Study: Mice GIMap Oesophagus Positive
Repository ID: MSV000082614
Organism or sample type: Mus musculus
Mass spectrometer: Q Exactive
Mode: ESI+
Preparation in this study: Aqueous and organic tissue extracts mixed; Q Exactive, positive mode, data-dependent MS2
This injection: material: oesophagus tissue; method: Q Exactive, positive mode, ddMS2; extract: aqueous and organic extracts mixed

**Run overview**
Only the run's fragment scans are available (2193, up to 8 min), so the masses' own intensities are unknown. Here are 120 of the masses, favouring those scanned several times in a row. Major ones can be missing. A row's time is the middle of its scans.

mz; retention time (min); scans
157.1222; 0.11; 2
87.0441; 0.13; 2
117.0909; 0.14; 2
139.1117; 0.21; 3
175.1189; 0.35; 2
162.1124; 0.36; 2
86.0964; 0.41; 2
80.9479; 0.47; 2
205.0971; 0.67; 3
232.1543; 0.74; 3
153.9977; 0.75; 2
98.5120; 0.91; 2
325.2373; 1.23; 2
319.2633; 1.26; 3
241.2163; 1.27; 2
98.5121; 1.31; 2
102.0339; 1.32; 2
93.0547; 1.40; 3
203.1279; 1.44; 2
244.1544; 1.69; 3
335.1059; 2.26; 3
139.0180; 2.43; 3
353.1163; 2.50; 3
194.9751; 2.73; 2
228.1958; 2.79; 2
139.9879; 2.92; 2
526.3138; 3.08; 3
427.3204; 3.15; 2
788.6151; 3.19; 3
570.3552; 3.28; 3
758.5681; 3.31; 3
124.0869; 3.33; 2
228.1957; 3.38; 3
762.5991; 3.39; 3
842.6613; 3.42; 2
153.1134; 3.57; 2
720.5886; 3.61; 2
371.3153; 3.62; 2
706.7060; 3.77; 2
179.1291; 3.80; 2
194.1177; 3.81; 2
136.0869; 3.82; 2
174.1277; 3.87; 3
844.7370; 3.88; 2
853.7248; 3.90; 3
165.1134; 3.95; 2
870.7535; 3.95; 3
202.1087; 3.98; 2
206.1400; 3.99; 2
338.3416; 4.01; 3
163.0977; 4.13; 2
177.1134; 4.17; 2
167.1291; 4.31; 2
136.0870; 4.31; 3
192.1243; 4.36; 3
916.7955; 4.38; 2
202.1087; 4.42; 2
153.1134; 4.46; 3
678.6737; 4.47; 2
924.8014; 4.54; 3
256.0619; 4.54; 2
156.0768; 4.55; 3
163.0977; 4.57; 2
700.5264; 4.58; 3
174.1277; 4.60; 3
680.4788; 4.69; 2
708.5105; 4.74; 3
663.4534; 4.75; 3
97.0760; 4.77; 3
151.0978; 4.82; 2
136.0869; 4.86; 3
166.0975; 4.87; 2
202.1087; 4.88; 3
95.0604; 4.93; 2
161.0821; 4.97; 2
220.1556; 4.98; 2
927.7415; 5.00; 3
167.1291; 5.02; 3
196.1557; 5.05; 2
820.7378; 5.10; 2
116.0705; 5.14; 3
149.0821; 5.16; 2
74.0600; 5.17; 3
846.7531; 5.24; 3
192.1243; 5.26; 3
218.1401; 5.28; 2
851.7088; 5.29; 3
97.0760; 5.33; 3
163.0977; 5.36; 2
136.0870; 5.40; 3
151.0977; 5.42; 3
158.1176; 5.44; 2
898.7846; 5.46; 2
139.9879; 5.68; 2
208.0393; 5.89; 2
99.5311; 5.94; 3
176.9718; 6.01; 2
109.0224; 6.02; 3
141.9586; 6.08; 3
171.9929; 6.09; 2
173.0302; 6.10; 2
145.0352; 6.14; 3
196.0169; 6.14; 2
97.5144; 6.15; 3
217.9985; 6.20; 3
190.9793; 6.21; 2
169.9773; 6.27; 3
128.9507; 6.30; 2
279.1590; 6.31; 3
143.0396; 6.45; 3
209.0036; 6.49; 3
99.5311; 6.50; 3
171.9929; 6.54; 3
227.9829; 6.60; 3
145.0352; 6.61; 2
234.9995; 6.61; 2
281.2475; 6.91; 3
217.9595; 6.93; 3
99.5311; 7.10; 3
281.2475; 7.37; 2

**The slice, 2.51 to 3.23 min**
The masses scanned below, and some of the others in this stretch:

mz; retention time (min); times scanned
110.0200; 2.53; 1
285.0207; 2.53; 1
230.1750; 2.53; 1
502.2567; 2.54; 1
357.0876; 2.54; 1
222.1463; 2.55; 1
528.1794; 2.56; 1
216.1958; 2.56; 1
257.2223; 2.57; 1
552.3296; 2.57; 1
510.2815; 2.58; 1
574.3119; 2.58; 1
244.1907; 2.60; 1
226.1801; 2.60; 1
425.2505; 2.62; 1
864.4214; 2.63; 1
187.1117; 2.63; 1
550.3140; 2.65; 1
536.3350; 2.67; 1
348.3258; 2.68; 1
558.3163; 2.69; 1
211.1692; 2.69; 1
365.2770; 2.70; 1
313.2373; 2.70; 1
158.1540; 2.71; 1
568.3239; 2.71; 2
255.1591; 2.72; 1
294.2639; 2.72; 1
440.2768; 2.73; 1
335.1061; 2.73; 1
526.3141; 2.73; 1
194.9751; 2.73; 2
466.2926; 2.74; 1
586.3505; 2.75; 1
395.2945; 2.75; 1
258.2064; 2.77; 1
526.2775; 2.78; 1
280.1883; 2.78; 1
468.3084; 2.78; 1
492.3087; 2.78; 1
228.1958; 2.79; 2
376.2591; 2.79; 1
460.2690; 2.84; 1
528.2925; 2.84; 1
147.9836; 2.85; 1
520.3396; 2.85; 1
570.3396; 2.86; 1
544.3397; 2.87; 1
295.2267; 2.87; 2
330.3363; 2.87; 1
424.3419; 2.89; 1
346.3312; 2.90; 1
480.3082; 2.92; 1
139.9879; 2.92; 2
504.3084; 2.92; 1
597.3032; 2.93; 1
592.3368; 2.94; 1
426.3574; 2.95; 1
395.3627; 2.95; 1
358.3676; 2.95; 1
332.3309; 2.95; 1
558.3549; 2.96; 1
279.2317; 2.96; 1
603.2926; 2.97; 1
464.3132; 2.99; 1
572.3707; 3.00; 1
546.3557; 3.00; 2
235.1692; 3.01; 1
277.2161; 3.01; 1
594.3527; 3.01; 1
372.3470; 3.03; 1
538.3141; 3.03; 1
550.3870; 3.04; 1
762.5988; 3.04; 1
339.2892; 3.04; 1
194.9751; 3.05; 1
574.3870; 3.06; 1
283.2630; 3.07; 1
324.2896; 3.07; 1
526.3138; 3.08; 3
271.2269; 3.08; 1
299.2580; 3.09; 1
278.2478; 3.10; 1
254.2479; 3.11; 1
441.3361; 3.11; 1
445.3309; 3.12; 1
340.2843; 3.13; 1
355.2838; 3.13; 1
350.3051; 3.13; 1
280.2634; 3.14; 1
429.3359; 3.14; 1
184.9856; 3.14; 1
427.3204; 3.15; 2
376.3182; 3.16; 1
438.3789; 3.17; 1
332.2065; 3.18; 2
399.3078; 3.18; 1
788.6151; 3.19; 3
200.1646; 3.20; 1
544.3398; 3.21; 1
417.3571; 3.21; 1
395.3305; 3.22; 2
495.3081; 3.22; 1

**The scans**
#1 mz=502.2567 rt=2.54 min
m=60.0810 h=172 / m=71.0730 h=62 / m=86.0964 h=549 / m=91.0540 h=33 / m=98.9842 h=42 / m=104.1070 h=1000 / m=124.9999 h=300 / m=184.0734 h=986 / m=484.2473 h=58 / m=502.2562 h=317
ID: C24H41NO8P+; most likely C24H40NO8P as [M+H]+. No structure assigned.
Assigned peaks:
m/z 60.0810 C3H10N+
m/z 86.0964 C5H12N+
m/z 98.9842 H4O4P+
m/z 104.1070 C5H14NO+
m/z 124.9999 C2H6O4P+
m/z 184.0734 C5H15NO4P+
m/z 484.2473 C24H39NO7P+ (H2O lost)
m/z 502.2562 precursor

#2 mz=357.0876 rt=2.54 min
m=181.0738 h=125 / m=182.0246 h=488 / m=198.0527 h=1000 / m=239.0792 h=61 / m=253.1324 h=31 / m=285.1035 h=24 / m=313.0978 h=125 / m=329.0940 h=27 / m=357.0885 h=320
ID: [M+Na]+ of C16H18N2O4S; probably Penicillin G, CC1(C)SC2C(NC(=O)Cc3ccccc3)C(=O)N2C1C(=O)O or a near isomer.
Assigned peaks:
m/z 181.0738 C10H10N2Na+
m/z 198.0527 C10H9NNaO2+
m/z 239.0792 C12H12N2NaO2+
m/z 313.0978 C15H18N2NaO2S+ (CO2 lost)
m/z 357.0885 precursor

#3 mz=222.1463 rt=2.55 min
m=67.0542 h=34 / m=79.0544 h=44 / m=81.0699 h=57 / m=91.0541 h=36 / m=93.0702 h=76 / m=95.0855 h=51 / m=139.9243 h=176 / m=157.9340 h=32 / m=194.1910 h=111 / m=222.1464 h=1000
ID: Composition C11H21NNaO2+; not identified further. Another ion of the same compound would help confirm this.

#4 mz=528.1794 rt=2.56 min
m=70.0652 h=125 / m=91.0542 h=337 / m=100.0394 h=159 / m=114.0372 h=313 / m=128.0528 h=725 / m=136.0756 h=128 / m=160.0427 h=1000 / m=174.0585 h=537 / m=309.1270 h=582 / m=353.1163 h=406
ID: C26H30N3O7S+; most likely C26H29N3O7S as [M+H]+. No structure assigned. Likely class: Peptidomimetics.
Assigned peaks:
m/z 70.0652 C4H8N+
m/z 91.0542 C7H7+
m/z 100.0394 C4H6NO2+
m/z 114.0372 C5H8NS+
m/z 128.0528 C6H10NS+
m/z 136.0756 C8H10NO+
m/z 160.0427 C6H10NO2S+
m/z 174.0585 C7H12NO2S+
Chance of each structure for C26H29N3O7S [M+H]+:
CC1(C)SC(C(NC(=O)Cc2ccccc2)C(=O)O)N(C(=O)CNC(=O)Cc2ccccc2)C1C(=O)O, p=0.19
other, p=0.81

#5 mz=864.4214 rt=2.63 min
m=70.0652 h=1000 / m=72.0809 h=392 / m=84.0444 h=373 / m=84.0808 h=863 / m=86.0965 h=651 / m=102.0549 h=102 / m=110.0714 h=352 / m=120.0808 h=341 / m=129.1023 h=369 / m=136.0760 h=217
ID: Low-mass fragments fit 136.0760 C8H10NO+, 129.1023 C6H13N2O+, 120.0808 C8H10N+, 110.0714 C5H8N3+, 102.0549 C4H8NO2+, 86.0965 C5H12N+, 84.0808 C5H10N+, 84.0444 C4H6NO+, 72.0809 C4H10N+, 70.0652 C4H8N+.

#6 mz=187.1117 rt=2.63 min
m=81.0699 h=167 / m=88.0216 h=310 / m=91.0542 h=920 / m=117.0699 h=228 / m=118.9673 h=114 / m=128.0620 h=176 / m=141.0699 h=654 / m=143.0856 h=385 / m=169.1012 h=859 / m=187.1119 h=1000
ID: Composition C13H15O+; not identified further.
Assigned peaks:
m/z 81.0699 C6H9+
m/z 91.0542 C7H7+ (C6H8O lost)
m/z 117.0699 C9H9+ (C4H6O lost)
m/z 128.0620 C10H8+•
m/z 141.0699 C11H9+ (C2H6O lost)
m/z 143.0856 C11H11+ (C2H4O lost)
m/z 169.1012 C13H13+ (H2O lost)
m/z 187.1119 precursor

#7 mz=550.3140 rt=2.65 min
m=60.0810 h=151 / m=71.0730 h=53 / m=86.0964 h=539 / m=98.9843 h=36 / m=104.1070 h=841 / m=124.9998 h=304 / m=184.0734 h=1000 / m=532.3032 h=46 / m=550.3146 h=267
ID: Composition C26H49NO9P+; not identified further. Likely class: Glycerophospholipids.
Assigned peaks:
m/z 60.0810 C3H10N+
m/z 86.0964 C5H12N+
m/z 104.1070 C5H14NO+
m/z 124.9998 C2H6O4P+
m/z 184.0734 C5H15NO4P+
m/z 532.3032 C26H47NO8P+ (H2O lost)
m/z 550.3146 precursor

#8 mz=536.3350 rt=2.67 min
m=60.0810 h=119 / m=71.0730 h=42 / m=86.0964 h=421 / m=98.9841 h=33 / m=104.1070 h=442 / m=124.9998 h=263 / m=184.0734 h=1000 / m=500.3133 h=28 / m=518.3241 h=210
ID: A weak lead: LPC 18:2;O, C26H50NO8P, [M+H]+.
Assigned peaks:
m/z 60.0810 C3H10N+
m/z 86.0964 C5H12N+
m/z 104.1070 C5H14NO+
m/z 124.9998 C2H6O4P+
m/z 184.0734 C5H15NO4P+
m/z 518.3241 C26H49NO7P+ (H2O lost)

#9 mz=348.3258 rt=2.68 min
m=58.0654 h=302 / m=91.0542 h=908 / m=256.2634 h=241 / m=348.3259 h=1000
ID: Composition C23H42NO+; not identified further.
Assigned peaks:
m/z 58.0654 C3H8N+
m/z 91.0542 C7H7+
m/z 256.2634 C16H34NO+ (C7H8 lost)
m/z 348.3259 precursor

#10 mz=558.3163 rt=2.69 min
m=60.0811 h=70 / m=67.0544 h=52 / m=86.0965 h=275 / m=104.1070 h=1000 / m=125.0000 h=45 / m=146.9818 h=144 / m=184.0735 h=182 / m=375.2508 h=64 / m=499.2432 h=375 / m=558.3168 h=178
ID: Elutes with scan 8, and the two masses fit one molecule, C26H50NO8P, as [M+H]+ there and [M+Na]+ here. So this ion is probably C26H50NNaO8P+.
Assigned peaks:
m/z 60.0811 C3H10N+
m/z 67.0544 C5H7+
m/z 86.0965 C5H12N+
m/z 104.1070 C5H14NO+
m/z 146.9818 C2H5NaO4P+
m/z 375.2508 C21H36NaO4+
m/z 499.2432 C23H41NaO8P+ (C3H9N lost)
m/z 558.3168 precursor

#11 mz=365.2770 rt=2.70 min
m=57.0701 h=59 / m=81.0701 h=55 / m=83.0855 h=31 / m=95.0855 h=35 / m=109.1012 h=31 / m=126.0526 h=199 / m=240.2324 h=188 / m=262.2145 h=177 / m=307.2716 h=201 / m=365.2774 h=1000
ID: [M+Na]+ of C19H38N2O3; probably Lauramidopropyl betaine, CCCCCCCCCCCC(=O)NCCC[N+](C)(C)CC(=O)[O-] or a near isomer.
Assigned peaks:
m/z 57.0701 C4H9+
m/z 81.0701 C6H9+
m/z 83.0855 C6H11+
m/z 95.0855 C7H11+
m/z 109.1012 C8H13+
m/z 126.0526 C4H9NNaO2+
m/z 240.2324 C15H30NO+
m/z 262.2145 C15H29NNaO+
m/z 307.2716 C17H36N2NaO+ (C2H2O2 lost)
m/z 365.2774 precursor

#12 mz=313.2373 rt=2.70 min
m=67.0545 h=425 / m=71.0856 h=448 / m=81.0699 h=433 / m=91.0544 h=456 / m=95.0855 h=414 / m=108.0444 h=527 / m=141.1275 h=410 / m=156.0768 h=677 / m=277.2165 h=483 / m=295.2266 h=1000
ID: Composition C18H33O4+; not identified further.
Assigned peaks:
m/z 67.0545 C5H7+
m/z 71.0856 C5H11+
m/z 81.0699 C6H9+
m/z 91.0544 C7H7+
m/z 95.0855 C7H11+
m/z 141.1275 C9H17O+
m/z 277.2165 C18H29O2+ (2 H2O lost)
m/z 295.2266 C18H31O3+ (H2O lost)

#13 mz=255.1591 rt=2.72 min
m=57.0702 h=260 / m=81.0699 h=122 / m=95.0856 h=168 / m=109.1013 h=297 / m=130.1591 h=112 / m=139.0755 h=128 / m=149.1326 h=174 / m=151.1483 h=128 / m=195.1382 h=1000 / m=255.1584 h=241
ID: Composition C14H23O4+; not identified further.
Assigned peaks:
m/z 57.0702 C4H9+
m/z 81.0699 C6H9+
m/z 95.0856 C7H11+
m/z 109.1013 C8H13+
m/z 139.0755 C8H11O2+
m/z 149.1326 C11H17+
m/z 151.1483 C11H19+
m/z 195.1382 C12H19O2+ (C2H4O2 lost)
m/z 255.1584 precursor

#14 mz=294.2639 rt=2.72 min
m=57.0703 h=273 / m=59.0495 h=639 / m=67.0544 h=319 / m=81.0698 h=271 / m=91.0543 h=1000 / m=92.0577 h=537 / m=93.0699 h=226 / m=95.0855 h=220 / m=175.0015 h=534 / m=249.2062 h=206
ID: C15H36NO4+; most likely C15H32O4 as [M+NH4]+. No structure assigned. Likely class: Organooxygen compounds.
Assigned peaks:
m/z 57.0703 C4H9+
m/z 59.0495 C3H7O+
m/z 67.0544 C5H7+
m/z 81.0698 C6H9+
m/z 91.0543 C7H7+
m/z 93.0699 C7H9+
m/z 95.0855 C7H11+
m/z 249.2062 C13H29O4+ (C2H7N lost)
Chance of each structure for C15H32O4 [M+NH4]+:
1-[2-[2-(2-ethoxypropoxy)propoxy]propoxy]butane, CCCCOCC(C)OCC(C)OCC(C)OCC, p=0.18
other, p=0.82

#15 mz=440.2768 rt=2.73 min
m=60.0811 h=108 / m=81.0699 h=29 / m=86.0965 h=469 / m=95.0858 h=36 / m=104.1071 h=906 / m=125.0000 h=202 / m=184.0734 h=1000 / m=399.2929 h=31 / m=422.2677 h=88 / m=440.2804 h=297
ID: Level 3: LPC 12:0 | C20H42NO7P | [M+H]+. The spectrum gives chain length, not branching or attachment site.
Assigned peaks:
m/z 60.0811 C3H10N+
m/z 86.0965 C5H12N+
m/z 104.1071 C5H14NO+
m/z 125.0000 C2H6O4P+
m/z 184.0734 C5H15NO4P+
m/z 422.2677 C20H41NO6P+ (H2O lost)
m/z 440.2804 precursor

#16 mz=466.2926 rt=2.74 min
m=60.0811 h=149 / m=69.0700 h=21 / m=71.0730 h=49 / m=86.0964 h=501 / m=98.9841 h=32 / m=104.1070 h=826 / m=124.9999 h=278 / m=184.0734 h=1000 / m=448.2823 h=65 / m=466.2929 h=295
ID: Lipid: LPC 14:1 (C22H44NO7P, [M+H]+).
Assigned peaks:
m/z 60.0811 C3H10N+
m/z 86.0964 C5H12N+
m/z 104.1070 C5H14NO+
m/z 124.9999 C2H6O4P+
m/z 184.0734 C5H15NO4P+
m/z 448.2823 C22H43NO6P+ (H2O lost)
m/z 466.2929 precursor

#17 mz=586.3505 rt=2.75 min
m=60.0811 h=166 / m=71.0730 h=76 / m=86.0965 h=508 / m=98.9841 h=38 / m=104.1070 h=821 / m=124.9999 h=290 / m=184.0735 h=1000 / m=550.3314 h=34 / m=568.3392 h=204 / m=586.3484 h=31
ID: [M+H]+ of PC 22:4, C30H52NO8P.
Assigned peaks:
m/z 60.0811 C3H10N+
m/z 86.0965 C5H12N+
m/z 104.1070 C5H14NO+
m/z 124.9999 C2H6O4P+
m/z 184.0735 C5H15NO4P+
m/z 568.3392 C30H51NO7P+ (H2O lost)
m/z 586.3484 precursor

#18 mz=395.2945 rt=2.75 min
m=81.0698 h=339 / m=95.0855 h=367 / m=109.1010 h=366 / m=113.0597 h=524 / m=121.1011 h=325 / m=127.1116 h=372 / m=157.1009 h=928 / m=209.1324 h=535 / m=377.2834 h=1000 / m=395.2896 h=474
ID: Tentative composition C27H39O2+.
Assigned peaks:
m/z 81.0698 C6H9+
m/z 95.0855 C7H11+
m/z 109.1010 C8H13+
m/z 113.0597 C6H9O2+
m/z 121.1011 C9H13+
m/z 127.1116 C8H15O+
m/z 157.1009 C12H13+
m/z 209.1324 C16H17+
m/z 377.2834 C27H37O+ (H2O lost)

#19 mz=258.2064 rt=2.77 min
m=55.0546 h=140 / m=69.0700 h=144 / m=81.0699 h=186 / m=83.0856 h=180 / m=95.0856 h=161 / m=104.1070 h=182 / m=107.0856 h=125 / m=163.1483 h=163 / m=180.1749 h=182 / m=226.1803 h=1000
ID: Composition C14H28NO3+; not identified further.
Assigned peaks:
m/z 55.0546 C4H7+
m/z 69.0700 C5H9+
m/z 81.0699 C6H9+
m/z 83.0856 C6H11+
m/z 95.0856 C7H11+
m/z 104.1070 C5H14NO+
m/z 107.0856 C8H11+
m/z 163.1483 C12H19+
m/z 180.1749 C12H22N+ (C2H6O3 lost)
m/z 226.1803 C13H24NO2+ (CH4O lost)

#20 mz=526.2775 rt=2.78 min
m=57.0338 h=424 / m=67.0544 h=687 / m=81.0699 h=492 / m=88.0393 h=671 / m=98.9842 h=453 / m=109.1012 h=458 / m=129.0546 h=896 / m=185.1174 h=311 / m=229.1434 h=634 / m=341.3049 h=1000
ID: Tentative formulas, best first: C23H45NO10P+, score 0.83; C28H41NNaO7+, score 0.13. Under C23H45NO10P+: peaks explained: 341.3049 C21H41O3+, 229.1434 C12H21O4+, 185.1174 C10H17O3+, 129.0546 C6H9O3+, 109.1012 C8H13+, 98.9842 H4O4P+, 88.0393 C3H6NO2+, 81.0699 C6H9+, 67.0544 C5H7+, 57.0338 C3H5O+.

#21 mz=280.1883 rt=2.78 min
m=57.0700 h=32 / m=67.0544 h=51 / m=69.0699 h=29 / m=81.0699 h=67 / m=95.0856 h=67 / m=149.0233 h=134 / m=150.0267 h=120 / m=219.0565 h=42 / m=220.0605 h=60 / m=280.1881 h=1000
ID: Composition C14H27NNaO3+; not identified further. Another ion of the same compound would help confirm this.

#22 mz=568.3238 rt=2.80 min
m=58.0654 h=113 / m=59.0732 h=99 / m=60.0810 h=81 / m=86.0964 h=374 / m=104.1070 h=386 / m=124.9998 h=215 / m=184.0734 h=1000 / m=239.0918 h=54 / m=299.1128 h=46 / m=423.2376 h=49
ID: A weak lead: PC 18:1;O2, C26H50NO10P, [M+H]+.
Assigned peaks:
m/z 58.0654 C3H8N+
m/z 60.0810 C3H10N+
m/z 86.0964 C5H12N+
m/z 104.1070 C5H14NO+
m/z 124.9998 C2H6O4P+
m/z 184.0734 C5H15NO4P+
m/z 239.0918 C12H15O5+
m/z 299.1128 C14H19O7+
m/z 423.2376 C23H35O7+

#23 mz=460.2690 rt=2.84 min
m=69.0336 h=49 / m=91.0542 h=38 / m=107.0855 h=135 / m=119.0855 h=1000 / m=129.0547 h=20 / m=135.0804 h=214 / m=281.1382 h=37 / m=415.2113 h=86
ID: Precursor ion composition C26H38NO6+; no structure assigned.
Assigned peaks:
m/z 69.0336 C4H5O+
m/z 107.0855 C8H11+
m/z 119.0855 C9H11+
m/z 135.0804 C9H11O+
m/z 415.2113 C24H31O6+ (C2H7N lost)

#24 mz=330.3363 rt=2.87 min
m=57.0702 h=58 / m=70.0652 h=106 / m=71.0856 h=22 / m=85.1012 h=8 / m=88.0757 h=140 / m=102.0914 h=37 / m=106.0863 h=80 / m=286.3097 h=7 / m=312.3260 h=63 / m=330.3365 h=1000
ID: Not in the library, but it fragments like Lauryldiethanolamine (CCCCCCCCCCCCN(CCO)CCO) offset by +56.0626 = +C4H8. So [M+H]+ of C20H43NO2. Probably C4H8 more (longer chain); the site is not known.
Assigned peaks:
m/z 57.0702 C4H9+
m/z 70.0652 C4H8N+
m/z 71.0856 C5H11+
m/z 85.1012 C6H13+
m/z 88.0757 C4H10NO+
m/z 102.0914 C5H12NO+
m/z 106.0863 C4H12NO2+
m/z 286.3097 C18H40NO+ (C2H4O lost)
m/z 312.3260 C20H42NO+ (H2O lost)
m/z 330.3365 precursor

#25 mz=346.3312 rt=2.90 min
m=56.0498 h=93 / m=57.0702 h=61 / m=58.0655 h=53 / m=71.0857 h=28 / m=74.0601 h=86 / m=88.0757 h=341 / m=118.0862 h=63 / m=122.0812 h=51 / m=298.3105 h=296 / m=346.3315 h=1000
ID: Composition C20H44NO3+; not identified further.
Assigned peaks:
m/z 56.0498 C3H6N+
m/z 57.0702 C4H9+
m/z 58.0655 C3H8N+
m/z 71.0857 C5H11+
m/z 74.0601 C3H8NO+
m/z 88.0757 C4H10NO+
m/z 118.0862 C5H12NO2+
m/z 122.0812 C4H12NO3+
m/z 298.3105 C19H40NO+ (CH4O2 lost)
m/z 346.3315 precursor

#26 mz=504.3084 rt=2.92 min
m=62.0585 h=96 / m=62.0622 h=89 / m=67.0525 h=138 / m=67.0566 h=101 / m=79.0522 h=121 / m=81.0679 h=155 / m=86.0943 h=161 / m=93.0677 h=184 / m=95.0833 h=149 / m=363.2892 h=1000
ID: [M+H]+ of LPE 20:3, C25H46NO7P (rule-based lipid annotation).
Assigned peaks:
m/z 363.2892 C23H39O3+

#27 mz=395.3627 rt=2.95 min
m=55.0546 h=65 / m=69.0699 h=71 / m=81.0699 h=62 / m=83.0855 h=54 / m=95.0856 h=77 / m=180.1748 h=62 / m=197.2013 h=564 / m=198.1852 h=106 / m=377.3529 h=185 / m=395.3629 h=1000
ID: Tentative composition C24H47N2O2+.
Assigned peaks:
m/z 55.0546 C4H7+
m/z 69.0699 C5H9+
m/z 81.0699 C6H9+
m/z 83.0855 C6H11+
m/z 95.0856 C7H11+
m/z 180.1748 C12H22N+
m/z 197.2013 C12H25N2+
m/z 198.1852 C12H24NO+
m/z 377.3529 C24H45N2O+ (H2O lost)
m/z 395.3629 precursor

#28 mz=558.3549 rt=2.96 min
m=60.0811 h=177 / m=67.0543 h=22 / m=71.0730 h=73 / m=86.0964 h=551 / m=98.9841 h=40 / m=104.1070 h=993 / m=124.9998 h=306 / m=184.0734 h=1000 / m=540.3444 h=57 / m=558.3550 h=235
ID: Level 3: LPC 21:4 | C29H52NO7P | [M+H]+. Double-bond position and branching are not determined.
Assigned peaks:
m/z 60.0811 C3H10N+
m/z 86.0964 C5H12N+
m/z 104.1070 C5H14NO+
m/z 124.9998 C2H6O4P+
m/z 184.0734 C5H15NO4P+
m/z 540.3444 C29H51NO6P+ (H2O lost)
m/z 558.3550 precursor

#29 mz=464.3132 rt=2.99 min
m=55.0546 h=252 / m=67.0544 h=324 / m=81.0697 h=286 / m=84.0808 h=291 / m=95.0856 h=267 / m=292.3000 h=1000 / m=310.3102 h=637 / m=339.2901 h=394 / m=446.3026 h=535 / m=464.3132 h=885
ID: [M+H]+ of C23H46NO6P. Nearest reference: LPE O-18:2; the fit is partial.
Assigned peaks:
m/z 81.0697 C6H9+
m/z 84.0808 C5H10N+
m/z 95.0856 C7H11+
m/z 292.3000 C20H38N+
m/z 310.3102 C20H40NO+
m/z 446.3026 C23H45NO5P+ (H2O lost)
m/z 464.3132 precursor

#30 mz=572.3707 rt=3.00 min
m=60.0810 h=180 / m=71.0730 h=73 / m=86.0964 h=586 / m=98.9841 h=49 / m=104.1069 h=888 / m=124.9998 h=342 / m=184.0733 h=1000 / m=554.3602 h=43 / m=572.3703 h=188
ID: lysophosphatidylcholine; LPC 22:4; C30H54NO7P; [M+H]+.
Assigned peaks:
m/z 60.0810 C3H10N+
m/z 86.0964 C5H12N+
m/z 98.9841 H4O4P+
m/z 104.1069 C5H14NO+
m/z 124.9998 C2H6O4P+
m/z 184.0733 C5H15NO4P+
m/z 554.3602 C30H53NO6P+ (H2O lost)
m/z 572.3703 precursor

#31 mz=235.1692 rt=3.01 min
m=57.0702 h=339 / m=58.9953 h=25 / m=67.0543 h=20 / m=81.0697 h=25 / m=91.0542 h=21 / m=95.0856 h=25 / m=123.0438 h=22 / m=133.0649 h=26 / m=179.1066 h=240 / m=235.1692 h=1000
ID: Composition C15H23O2+; not identified further.
Assigned peaks:
m/z 57.0702 C4H9+
m/z 67.0543 C5H7+
m/z 81.0697 C6H9+
m/z 91.0542 C7H7+
m/z 95.0856 C7H11+
m/z 123.0438 C7H7O2+
m/z 133.0649 C9H9O+
m/z 179.1066 C11H15O2+ (C4H8 lost)
m/z 235.1692 precursor

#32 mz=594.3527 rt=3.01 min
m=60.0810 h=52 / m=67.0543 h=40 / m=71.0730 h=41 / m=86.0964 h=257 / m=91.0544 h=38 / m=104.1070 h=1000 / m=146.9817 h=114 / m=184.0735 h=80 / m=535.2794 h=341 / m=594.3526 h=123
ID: Elutes with scan 30, and together they fit one molecule, C30H54NO7P, as [M+H]+ there and [M+Na]+ here. A weak lead: LPC 22:4, C30H54NO7P, [M+Na]+.
Assigned peaks:
m/z 60.0810 C3H10N+
m/z 67.0543 C5H7+
m/z 86.0964 C5H12N+
m/z 104.1070 C5H14NO+
m/z 146.9817 C2H5NaO4P+
m/z 535.2794 C27H45NaO7P+ (C3H9N lost)
m/z 594.3526 precursor

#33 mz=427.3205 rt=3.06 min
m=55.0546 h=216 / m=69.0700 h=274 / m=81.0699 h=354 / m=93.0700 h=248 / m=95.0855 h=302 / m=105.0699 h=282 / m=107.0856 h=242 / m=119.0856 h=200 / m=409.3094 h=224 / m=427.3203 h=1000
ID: Level 3: related to the [M+H-H2O]+ ion of enoxolone, CC1(C(=O)O)CCC2(C)CCC3(C)C(=CC(=O)C4C5(C)CCC(O)C(C)(C)C5CCC43C)C2C1, with -C2H2 (-26.0157 Da). Ion formula C28H43O3+. The scaffold is a hypothesis.
Assigned peaks:
m/z 55.0546 C4H7+
m/z 69.0700 C5H9+
m/z 81.0699 C6H9+
m/z 93.0700 C7H9+
m/z 95.0855 C7H11+
m/z 105.0699 C8H9+
m/z 107.0856 C8H11+
m/z 119.0856 C9H11+
m/z 409.3094 C28H41O2+ (H2O lost)
m/z 427.3203 precursor

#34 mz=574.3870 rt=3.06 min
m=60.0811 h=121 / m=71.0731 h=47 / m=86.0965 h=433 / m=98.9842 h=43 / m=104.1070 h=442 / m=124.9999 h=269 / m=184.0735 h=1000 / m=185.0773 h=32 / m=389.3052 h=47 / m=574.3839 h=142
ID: Lipid: LPC 22:3 (C30H56NO7P, [M+H]+).
Assigned peaks:
m/z 60.0811 C3H10N+
m/z 86.0965 C5H12N+
m/z 98.9842 H4O4P+
m/z 104.1070 C5H14NO+
m/z 124.9999 C2H6O4P+
m/z 184.0735 C5H15NO4P+
m/z 389.3052 C25H41O3+
m/z 574.3839 precursor

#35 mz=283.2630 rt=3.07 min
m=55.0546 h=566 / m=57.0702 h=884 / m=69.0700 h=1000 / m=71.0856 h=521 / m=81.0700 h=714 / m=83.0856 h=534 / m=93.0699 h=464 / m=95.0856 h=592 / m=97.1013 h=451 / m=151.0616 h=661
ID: Composition C18H35O2+; not identified further.
Assigned peaks:
m/z 55.0546 C4H7+
m/z 57.0702 C4H9+
m/z 69.0700 C5H9+
m/z 71.0856 C5H11+
m/z 81.0700 C6H9+
m/z 83.0856 C6H11+
m/z 93.0699 C7H9+
m/z 95.0856 C7H11+
m/z 97.1013 C7H13+

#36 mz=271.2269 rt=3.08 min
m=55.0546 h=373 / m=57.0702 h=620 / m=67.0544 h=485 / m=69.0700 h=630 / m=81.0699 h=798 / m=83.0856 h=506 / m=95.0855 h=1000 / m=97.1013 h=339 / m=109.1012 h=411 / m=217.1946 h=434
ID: Composition C16H31O3+; not identified further.
Assigned peaks:
m/z 55.0546 C4H7+
m/z 57.0702 C4H9+
m/z 67.0544 C5H7+
m/z 69.0700 C5H9+
m/z 81.0699 C6H9+
m/z 83.0856 C6H11+
m/z 95.0855 C7H11+
m/z 97.1013 C7H13+
m/z 109.1012 C8H13+
m/z 217.1946 C16H25+ (3 H2O lost)

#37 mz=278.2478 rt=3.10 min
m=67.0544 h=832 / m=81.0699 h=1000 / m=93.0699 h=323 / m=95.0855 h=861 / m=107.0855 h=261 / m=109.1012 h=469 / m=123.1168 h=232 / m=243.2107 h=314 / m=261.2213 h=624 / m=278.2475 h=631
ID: Composition C18H32NO+; not identified further.
Assigned peaks:
m/z 67.0544 C5H7+
m/z 81.0699 C6H9+
m/z 93.0699 C7H9+
m/z 95.0855 C7H11+
m/z 107.0855 C8H11+
m/z 109.1012 C8H13+
m/z 123.1168 C9H15+
m/z 243.2107 C18H27+ (H2O + NH3 lost)
m/z 261.2213 C18H29O+ (NH3 lost)
m/z 278.2475 precursor

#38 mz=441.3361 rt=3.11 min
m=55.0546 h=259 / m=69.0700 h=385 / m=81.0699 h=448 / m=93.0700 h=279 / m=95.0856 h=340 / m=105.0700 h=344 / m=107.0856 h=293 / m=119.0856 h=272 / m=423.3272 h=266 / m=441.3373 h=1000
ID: Composition C29H45O3+; not identified further.
Assigned peaks:
m/z 55.0546 C4H7+
m/z 69.0700 C5H9+
m/z 81.0699 C6H9+
m/z 93.0700 C7H9+
m/z 95.0856 C7H11+
m/z 105.0700 C8H9+
m/z 107.0856 C8H11+
m/z 119.0856 C9H11+
m/z 441.3373 precursor

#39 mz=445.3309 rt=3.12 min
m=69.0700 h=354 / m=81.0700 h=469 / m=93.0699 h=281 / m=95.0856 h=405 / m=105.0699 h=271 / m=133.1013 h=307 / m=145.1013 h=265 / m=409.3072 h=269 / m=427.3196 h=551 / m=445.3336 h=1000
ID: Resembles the [M+H-H2O]+ spectrum of Deoxycholic acid (CC(CCC(=O)O)C1CCC2C3CCC4CC(O)CCC4(C)C3CC(O)C12C, m/z 375.2894); the precursor differs by +C4H6O. Ion formula C28H45O4+. The formula is firmer than the structure.
Assigned peaks:
m/z 69.0700 C5H9+
m/z 81.0700 C6H9+
m/z 93.0699 C7H9+
m/z 95.0856 C7H11+
m/z 105.0699 C8H9+
m/z 133.1013 C10H13+
m/z 145.1013 C11H13+
m/z 427.3196 C28H43O3+ (H2O lost)
m/z 445.3336 precursor

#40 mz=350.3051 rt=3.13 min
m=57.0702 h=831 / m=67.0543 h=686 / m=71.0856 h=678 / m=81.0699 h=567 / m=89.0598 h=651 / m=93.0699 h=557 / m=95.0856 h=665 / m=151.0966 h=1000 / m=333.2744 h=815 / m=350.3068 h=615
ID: Composition C22H40NO2+; not identified further.
Assigned peaks:
m/z 57.0702 C4H9+
m/z 67.0543 C5H7+
m/z 71.0856 C5H11+
m/z 81.0699 C6H9+
m/z 93.0699 C7H9+
m/z 95.0856 C7H11+
m/z 350.3068 precursor

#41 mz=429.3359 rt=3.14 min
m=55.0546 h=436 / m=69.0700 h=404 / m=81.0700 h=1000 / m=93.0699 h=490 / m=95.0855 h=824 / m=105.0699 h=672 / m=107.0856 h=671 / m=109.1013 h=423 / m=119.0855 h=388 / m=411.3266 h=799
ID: Precursor loses H2O to 411.3266. Low-mass fragments fit 119.0855 C9H11+, 109.1013 C8H13+, 107.0856 C8H11+, 105.0699 C8H9+, 95.0855 C7H11+, 93.0699 C7H9+, 81.0700 C6H9+, 69.0700 C5H9+, 55.0546 C4H7+.

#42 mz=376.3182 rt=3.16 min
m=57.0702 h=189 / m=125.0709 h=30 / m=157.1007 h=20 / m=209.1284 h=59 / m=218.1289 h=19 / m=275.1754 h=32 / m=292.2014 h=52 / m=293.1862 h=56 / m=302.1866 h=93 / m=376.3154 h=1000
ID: Low-mass fragments fit 125.0709 C6H9N2O+, 57.0702 C4H9+.

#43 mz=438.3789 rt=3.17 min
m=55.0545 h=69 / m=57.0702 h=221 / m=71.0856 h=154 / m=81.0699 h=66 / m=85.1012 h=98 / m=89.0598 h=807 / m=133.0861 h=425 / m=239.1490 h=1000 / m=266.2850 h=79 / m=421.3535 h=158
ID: C23H52NO6+; most likely C23H48O6 as [M+NH4]+. No structure assigned.
Assigned peaks:
m/z 55.0545 C4H7+
m/z 57.0702 C4H9+
m/z 71.0856 C5H11+
m/z 81.0699 C6H9+
m/z 85.1012 C6H13+
m/z 239.1490 C10H23O6+
m/z 421.3535 C23H49O6+ (NH3 lost)
Chance of each structure for C23H48O6 [M+NH4]+:
2-[2-[2-[2-(2-tridecoxyethoxy)ethoxy]ethoxy]ethoxy]ethanol, CCCCCCCCCCCCCOCCOCCOCCOCCOCCO, p=0.20
CCCCCCCCCCCC(C)OCCOCCOCCOCCOCCO (in silico), p=0.11
other, p=0.69

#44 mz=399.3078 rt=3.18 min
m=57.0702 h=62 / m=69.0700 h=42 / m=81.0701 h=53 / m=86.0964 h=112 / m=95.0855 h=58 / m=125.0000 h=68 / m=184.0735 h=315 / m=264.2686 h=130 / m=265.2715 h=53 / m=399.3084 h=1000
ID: Low-mass fragments fit 95.0855 C7H11+, 86.0964 C5H12N+, 81.0701 C6H9+, 69.0700 C5H9+, 57.0702 C4H9+.

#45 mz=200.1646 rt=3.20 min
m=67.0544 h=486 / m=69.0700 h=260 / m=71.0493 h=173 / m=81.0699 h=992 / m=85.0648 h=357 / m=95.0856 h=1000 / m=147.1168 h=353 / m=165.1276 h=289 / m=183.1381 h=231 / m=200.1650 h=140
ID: Composition C11H22NO2+; not identified further.
Assigned peaks:
m/z 67.0544 C5H7+
m/z 69.0700 C5H9+
m/z 71.0493 C4H7O+
m/z 81.0699 C6H9+
m/z 85.0648 C5H9O+
m/z 95.0856 C7H11+
m/z 147.1168 C11H15+ (2 H2O + NH3 lost)
m/z 165.1276 C11H17O+ (H2O + NH3 lost)
m/z 183.1381 C11H19O2+ (NH3 lost)
m/z 200.1650 precursor

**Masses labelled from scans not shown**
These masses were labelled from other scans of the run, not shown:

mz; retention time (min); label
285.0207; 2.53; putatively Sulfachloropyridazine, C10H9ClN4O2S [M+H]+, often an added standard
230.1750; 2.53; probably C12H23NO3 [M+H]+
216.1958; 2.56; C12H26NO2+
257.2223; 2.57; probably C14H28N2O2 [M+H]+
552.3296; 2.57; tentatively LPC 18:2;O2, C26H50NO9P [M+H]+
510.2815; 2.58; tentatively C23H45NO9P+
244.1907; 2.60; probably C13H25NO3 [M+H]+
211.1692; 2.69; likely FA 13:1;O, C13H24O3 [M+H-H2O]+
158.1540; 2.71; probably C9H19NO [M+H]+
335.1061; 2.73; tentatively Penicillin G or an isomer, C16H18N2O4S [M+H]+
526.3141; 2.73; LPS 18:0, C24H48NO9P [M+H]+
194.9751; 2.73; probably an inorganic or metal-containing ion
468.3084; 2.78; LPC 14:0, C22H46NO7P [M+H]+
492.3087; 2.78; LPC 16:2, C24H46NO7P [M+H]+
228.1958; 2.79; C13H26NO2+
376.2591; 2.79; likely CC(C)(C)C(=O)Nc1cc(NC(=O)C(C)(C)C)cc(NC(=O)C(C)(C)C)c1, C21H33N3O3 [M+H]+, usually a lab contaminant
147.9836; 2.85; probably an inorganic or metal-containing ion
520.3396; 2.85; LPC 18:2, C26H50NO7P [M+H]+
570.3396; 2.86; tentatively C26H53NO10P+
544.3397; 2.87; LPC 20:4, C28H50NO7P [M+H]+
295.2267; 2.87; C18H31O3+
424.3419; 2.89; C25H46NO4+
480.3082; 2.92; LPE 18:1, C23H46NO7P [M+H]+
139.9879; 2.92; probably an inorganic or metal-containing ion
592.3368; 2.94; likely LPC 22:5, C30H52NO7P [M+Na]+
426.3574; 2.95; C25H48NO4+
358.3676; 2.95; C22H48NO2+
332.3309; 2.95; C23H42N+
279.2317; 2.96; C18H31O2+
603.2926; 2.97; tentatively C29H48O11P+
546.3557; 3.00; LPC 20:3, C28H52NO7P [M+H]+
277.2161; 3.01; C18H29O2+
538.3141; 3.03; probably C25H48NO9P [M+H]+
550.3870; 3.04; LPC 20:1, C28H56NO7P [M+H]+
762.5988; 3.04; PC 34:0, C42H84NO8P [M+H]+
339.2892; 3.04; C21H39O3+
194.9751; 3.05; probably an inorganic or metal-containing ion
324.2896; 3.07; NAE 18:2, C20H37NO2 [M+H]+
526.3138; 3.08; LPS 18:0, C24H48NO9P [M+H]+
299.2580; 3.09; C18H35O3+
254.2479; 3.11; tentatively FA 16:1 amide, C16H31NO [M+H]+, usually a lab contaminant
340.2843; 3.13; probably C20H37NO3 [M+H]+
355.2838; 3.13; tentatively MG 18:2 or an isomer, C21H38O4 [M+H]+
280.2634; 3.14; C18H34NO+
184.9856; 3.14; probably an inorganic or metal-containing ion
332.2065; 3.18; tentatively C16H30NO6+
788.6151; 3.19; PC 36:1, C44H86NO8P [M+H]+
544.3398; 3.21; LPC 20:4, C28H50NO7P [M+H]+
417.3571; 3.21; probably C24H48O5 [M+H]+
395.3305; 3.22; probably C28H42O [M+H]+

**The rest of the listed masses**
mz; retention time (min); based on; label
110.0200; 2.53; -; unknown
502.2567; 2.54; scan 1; probably C24H40NO8P [M+H]+
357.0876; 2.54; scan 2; likely Penicillin G or an isomer, C16H18N2O4S [M+Na]+
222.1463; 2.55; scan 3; probably C11H21NNaO2+
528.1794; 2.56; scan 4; probably C26H29N3O7S [M+H]+
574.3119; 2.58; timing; probably [M+Na]+ of the molecule that gives 552.3296 (tentatively LPC 18:2;O2)
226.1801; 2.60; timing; probably [M+H-H2O]+ of the molecule that gives 244.1907 (C13H25NO3)
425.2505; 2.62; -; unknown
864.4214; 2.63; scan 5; unknown
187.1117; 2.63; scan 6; C13H15O+
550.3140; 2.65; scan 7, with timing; probably [M+H-H2O]+ of the molecule that gives 568.3239 (tentatively PC 18:1;O2)
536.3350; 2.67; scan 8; tentatively LPC 18:2;O, C26H50NO8P [M+H]+
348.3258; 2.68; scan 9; C23H42NO+
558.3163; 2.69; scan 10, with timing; probably [M+Na]+ of the molecule that gives 536.3350 (tentatively LPC 18:2;O)
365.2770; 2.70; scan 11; likely Lauramidopropyl betaine or an isomer, C19H38N2O3 [M+Na]+, usually a lab contaminant
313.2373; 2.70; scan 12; C18H33O4+
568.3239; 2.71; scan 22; tentatively PC 18:1;O2, C26H50NO10P [M+H]+
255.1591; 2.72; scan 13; C14H23O4+
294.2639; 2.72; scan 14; probably C15H32O4 [M+NH4]+
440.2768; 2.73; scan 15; LPC 12:0, C20H42NO7P [M+H]+
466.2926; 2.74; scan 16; LPC 14:1, C22H44NO7P [M+H]+
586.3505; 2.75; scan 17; PC 22:4, C30H52NO8P [M+H]+
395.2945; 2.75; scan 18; tentatively C27H39O2+
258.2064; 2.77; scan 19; C14H28NO3+
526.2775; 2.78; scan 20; unknown
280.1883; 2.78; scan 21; probably C14H27NNaO3+
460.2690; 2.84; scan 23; C26H38NO6+
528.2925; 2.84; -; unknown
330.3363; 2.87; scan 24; probably C20H43NO2 [M+H]+
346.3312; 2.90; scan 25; C20H44NO3+
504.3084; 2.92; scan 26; LPE 20:3, C25H46NO7P [M+H]+
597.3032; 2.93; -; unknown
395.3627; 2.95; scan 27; tentatively C24H47N2O2+
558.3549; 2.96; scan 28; LPC 21:4, C29H52NO7P [M+H]+
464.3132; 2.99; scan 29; tentatively LPE O-18:2 or an isomer, C23H46NO6P [M+H]+
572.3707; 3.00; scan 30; LPC 22:4, C30H54NO7P [M+H]+
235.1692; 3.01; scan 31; C15H23O2+
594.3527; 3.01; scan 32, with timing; probably [M+Na]+ of the molecule that gives 572.3707 (LPC 22:4)
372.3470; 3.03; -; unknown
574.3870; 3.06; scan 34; LPC 22:3, C30H56NO7P [M+H]+
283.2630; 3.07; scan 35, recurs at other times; C18H35O2+ (perhaps background, or a peak's tail)
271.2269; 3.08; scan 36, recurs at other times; C16H31O3+ (perhaps background, or a peak's tail)
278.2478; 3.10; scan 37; C18H32NO+
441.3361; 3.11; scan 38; C29H45O3+
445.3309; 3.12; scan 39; C28H45O4+
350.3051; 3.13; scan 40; C22H40NO2+
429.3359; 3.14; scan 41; unknown
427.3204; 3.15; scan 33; C28H43O3+
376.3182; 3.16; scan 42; unknown
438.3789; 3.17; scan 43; probably C23H48O6 [M+NH4]+
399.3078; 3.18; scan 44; unknown
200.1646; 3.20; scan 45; C11H22NO2+
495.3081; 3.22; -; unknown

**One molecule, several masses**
- At 2.57 min, 2 masses probably come from one molecule, tentatively LPC 18:2;O2 (C26H50NO9P): 552.3296 [M+H]+ and 574.3119 [M+Na]+.
- At 2.60 min, 2 masses probably come from one molecule, C13H25NO3: 244.1907 [M+H]+ and 226.1801 [M+H-H2O]+.
- At 2.67 min, 2 masses probably come from one molecule, tentatively LPC 18:2;O (C26H50NO8P): 536.3350 [M+H]+ and 558.3163 [M+Na]+.
- At 2.71 min, 2 masses probably come from one molecule, tentatively PC 18:1;O2 (C26H50NO10P): 568.3239 [M+H]+ and 550.3140 [M+H-H2O]+.
- At 3.00 min, 2 masses probably come from one molecule, LPC 22:4 (C30H54NO7P): 572.3707 [M+H]+ and 594.3527 [M+Na]+.